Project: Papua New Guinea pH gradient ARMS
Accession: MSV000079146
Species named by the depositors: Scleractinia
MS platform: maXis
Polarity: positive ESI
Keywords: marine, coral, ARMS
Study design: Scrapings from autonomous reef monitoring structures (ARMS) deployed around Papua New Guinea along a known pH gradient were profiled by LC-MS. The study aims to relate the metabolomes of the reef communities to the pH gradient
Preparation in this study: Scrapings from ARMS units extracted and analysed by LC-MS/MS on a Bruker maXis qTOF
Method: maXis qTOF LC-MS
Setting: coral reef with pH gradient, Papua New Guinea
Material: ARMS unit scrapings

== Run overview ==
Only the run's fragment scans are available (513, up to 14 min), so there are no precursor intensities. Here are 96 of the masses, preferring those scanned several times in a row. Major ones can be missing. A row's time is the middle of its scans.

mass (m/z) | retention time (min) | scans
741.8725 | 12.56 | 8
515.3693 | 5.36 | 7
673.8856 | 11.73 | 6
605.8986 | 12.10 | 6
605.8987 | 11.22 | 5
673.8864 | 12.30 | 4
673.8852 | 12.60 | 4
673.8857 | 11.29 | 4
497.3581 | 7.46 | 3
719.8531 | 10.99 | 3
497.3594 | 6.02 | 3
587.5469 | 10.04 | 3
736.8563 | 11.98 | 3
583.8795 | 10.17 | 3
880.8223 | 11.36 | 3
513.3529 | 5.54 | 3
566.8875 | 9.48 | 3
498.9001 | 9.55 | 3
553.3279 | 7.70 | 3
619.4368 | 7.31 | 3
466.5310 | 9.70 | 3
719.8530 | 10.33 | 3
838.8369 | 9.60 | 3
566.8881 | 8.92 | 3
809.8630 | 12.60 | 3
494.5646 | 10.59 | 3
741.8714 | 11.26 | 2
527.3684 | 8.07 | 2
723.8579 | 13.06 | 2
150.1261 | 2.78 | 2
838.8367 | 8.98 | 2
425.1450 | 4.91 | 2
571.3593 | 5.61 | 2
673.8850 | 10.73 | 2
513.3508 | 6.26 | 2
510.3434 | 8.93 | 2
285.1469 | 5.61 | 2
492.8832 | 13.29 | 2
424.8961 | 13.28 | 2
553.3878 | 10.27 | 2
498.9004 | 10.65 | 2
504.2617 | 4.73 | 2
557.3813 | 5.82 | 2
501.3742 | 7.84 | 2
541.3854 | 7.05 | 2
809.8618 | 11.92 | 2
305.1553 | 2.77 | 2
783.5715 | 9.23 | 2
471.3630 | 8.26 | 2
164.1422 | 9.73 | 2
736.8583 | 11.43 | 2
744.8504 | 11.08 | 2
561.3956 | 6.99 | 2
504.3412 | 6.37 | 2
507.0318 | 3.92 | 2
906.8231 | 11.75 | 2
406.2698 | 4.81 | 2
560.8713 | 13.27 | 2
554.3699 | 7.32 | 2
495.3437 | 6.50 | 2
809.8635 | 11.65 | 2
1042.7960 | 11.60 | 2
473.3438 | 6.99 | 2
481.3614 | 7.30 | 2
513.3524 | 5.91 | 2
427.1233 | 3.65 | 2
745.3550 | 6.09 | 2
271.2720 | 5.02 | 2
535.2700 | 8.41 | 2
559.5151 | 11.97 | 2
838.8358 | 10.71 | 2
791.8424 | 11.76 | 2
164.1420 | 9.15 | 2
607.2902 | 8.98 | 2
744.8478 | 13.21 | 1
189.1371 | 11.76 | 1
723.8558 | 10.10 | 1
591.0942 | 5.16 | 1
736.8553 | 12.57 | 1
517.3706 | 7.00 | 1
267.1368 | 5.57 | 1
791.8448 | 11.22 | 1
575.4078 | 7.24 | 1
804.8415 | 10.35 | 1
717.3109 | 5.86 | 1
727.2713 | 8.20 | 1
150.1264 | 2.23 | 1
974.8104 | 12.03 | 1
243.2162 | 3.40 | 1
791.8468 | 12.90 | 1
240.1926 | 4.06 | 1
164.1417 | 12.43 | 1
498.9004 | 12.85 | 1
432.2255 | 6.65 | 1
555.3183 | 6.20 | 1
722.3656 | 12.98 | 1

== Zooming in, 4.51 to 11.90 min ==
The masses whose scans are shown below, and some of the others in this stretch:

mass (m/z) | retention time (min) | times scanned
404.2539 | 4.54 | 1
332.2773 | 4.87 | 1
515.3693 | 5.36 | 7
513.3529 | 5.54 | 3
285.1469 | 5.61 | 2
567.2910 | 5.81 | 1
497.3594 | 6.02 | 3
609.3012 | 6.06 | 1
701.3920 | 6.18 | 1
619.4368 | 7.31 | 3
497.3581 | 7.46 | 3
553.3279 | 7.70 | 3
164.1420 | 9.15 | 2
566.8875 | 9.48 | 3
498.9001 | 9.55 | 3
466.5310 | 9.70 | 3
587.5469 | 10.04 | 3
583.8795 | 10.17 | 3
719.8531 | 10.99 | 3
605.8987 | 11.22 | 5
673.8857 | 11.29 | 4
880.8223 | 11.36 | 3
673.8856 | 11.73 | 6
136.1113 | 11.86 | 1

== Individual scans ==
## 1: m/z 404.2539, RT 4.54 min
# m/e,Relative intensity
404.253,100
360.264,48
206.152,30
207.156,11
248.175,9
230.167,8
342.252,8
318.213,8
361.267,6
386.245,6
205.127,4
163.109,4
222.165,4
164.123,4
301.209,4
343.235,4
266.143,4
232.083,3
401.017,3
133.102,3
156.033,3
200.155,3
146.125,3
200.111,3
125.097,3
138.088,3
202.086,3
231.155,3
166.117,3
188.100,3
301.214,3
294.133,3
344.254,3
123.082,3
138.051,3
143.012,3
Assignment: Ion formula probably C22H34N3O4+. This scan alone may not settle the call. Confidence 0.82.
Assigned peaks:
- 404.253 = C22H34N3O4+ (precursor)
- 386.245 = C22H32N3O3+ loss of H2O
- 360.264 = C21H34N3O2+ loss of CO2
- 343.235 = C21H31N2O2+ loss of CH3NO2
- 342.252 = C21H32N3O+ loss of CH2O3
- 318.213 = C18H28N3O2+ loss of C4H6O2
- 301.209 = C15H29N2O4+
- 248.175 = C14H22N3O+
- 230.167 = C14H20N3+
- 206.152 = C13H20NO+
- 202.086 = C12H12NO2+
- 188.100 = C7H14N3O3+
- 166.117 = C5H16N3O3+
- 163.109 = C6H15N2O3+
- 138.088 = C3H12N3O3+
- 133.102 = C10H13+
- 125.097 = C8H13O+
Ranked candidates for C22H33N3O4 [M+H]+:
- Crambescidin acid, CCC1C=CCCC2(CC3CCC4C(C(=O)O)C5(CCCC(C)O5)N=C(N2)N34)O1: 25%
- not listed: 75%

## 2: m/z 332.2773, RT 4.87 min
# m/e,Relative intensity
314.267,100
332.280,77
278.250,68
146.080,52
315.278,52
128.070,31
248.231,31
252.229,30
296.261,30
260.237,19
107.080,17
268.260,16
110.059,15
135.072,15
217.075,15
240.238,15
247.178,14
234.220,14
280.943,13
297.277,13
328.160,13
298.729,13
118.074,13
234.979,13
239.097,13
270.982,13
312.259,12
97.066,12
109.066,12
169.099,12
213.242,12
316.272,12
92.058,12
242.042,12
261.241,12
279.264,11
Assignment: Ion formula probably C18H38NO4+. This scan alone may not settle the call. Confidence 0.68.
Assigned peaks:
- 332.280 = C18H38NO4+ (precursor)
- 314.267 = C18H36NO3+ loss of H2O
- 278.250 = C18H32NO+ loss of 3 H2O
- 268.260 = C17H34NO+ loss of CH2O2 + H2O
- 261.241 = C15H33O3+ loss of C3H5NO
- 260.237 = C18H30N+
- 252.229 = C16H30NO+
- 234.220 = C16H28N+
- 146.080 = C6H12NO3+
- 128.070 = C6H10NO2+
- 110.059 = C6H8NO+
- 97.066 = C6H9O+
Ranked candidates for C18H37NO4 [M+H]+:
- batzellaside A, CCCCCCCCCCC(O)CC1CC(O)C(O)C(CO)N1: 10%
- 1-dodecyl-2-(hydroxymethyl)piperidine-3,4,5-triol, CCCCCCCCCCCCN1CC(O)C(O)C(O)C1CO: 8%
- CCCCCCCCCCCCC(O)C1NC(CO)C(O)C1O: 3%
- not listed: 79%

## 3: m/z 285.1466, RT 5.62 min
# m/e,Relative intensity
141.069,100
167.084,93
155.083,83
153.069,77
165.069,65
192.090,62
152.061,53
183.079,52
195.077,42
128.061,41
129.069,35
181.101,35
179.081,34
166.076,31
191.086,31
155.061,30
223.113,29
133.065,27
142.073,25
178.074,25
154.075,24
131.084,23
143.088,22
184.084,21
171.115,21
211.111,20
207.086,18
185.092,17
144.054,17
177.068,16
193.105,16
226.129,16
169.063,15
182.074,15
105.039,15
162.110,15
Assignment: Ion formula probably C18H21O3+. Confidence 0.58.
Assigned peaks:
- 223.113 = C16H15O+ loss of C2H6O2
- 211.111 = C15H15O+ loss of C3H6O2
- 191.086 = C15H11+
- 183.079 = C13H11O+
- 181.101 = C14H13+
- 171.115 = C13H15+
- 169.063 = C12H9O+
- 167.084 = C13H11+
- 165.069 = C13H9+
- 153.069 = C12H9+
- 141.069 = C11H9+
- 133.065 = C9H9O+
- 131.084 = C10H11+
- 129.069 = C10H9+

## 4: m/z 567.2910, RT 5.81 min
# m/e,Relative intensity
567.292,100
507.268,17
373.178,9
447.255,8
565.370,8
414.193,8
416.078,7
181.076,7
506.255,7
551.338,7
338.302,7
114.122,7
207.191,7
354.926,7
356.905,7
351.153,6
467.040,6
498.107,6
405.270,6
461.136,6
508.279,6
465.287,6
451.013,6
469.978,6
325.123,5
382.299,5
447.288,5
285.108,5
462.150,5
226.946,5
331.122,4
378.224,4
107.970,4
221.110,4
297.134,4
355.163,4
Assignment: Ion formula probably C31H44NaO8+. This scan alone may not settle the call.

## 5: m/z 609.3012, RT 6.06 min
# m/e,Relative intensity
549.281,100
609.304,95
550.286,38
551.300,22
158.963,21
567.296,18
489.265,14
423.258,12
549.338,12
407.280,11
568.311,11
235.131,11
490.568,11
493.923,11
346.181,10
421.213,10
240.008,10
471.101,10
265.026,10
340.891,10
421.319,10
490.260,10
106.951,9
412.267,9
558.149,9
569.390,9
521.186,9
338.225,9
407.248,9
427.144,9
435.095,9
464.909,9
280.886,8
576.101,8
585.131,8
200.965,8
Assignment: Ion formula probably C33H46NaO9+. This scan alone may not settle the call. Confidence 0.72.
Assigned peaks:
- 609.304 = C33H46NaO9+ (precursor)
- 549.281 = C31H42NaO7+ loss of C2H4O2
- 423.258 = C20H39O9+
- 421.213 = C30H29O2+

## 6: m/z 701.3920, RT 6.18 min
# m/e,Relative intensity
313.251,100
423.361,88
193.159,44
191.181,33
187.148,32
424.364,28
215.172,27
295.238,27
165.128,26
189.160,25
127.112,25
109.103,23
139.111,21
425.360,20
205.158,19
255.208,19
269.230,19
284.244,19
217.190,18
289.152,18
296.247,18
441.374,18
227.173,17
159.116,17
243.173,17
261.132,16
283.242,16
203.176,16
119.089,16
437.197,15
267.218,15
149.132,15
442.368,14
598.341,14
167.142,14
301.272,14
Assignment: Ion formula probably C36H61O11S+. Another ion of the same compound would help confirm this. Confidence 0.58.
Assigned peaks:
- 425.360 = C26H49O4+
- 313.251 = C22H33O+
- 301.272 = C18H37O3+
- 295.238 = C22H31+
- 269.230 = C17H33S+
- 255.208 = C19H27+
- 243.173 = C17H23O+
- 205.158 = C14H21O+
- 193.159 = C13H21O+
- 191.181 = C14H23+
- 187.148 = C14H19+
- 167.142 = C11H19O+
- 165.128 = C11H17O+
- 159.116 = C12H15+
- 149.132 = C11H17+
- 139.111 = C9H15O+
- 127.112 = C8H15O+
- 119.089 = C6H15S+
- 109.103 = C8H13+

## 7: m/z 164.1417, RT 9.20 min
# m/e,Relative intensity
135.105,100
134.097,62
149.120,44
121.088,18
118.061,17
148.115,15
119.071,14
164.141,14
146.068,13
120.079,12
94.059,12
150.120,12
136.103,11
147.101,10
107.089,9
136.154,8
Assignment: Likely formula C11H17N ([M+H]+, ion C11H18N+). Confidence 0.89.
Assigned peaks:
- 164.141 = C11H18N+ (precursor)
- 134.097 = C9H12N+ loss of C2H6
- 120.079 = C8H10N+ loss of C3H8

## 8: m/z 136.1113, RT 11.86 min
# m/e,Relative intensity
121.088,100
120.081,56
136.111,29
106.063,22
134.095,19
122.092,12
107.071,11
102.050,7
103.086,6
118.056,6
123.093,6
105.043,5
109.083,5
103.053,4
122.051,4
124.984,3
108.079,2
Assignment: Ion formula probably C9H14N+. This scan alone may not settle the call. Confidence 0.80.
Assigned peaks:
- 136.111 = C9H14N+ (precursor)
- 120.081 = C8H10N+ loss of CH4

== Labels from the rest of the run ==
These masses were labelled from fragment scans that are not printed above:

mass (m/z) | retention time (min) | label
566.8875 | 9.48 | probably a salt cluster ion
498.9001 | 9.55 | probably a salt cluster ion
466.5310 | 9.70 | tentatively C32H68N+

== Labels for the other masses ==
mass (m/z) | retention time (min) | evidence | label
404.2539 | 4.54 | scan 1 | tentatively C22H34N3O4+
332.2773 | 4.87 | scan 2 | tentatively C18H38NO4+
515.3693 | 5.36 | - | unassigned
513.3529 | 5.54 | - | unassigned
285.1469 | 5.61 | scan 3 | tentatively C18H21O3+
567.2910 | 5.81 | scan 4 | tentatively C31H44NaO8+
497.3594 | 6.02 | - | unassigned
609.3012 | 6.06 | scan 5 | tentatively C33H46NaO9+
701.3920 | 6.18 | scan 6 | tentatively C36H61O11S+
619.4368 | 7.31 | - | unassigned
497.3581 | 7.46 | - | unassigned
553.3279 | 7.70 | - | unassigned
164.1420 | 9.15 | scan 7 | probably C11H17N [M+H]+
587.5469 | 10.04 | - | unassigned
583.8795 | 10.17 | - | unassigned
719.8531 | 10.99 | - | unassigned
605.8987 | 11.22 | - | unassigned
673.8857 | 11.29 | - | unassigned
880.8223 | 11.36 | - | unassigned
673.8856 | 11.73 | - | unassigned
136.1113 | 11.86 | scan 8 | tentatively C9H14N+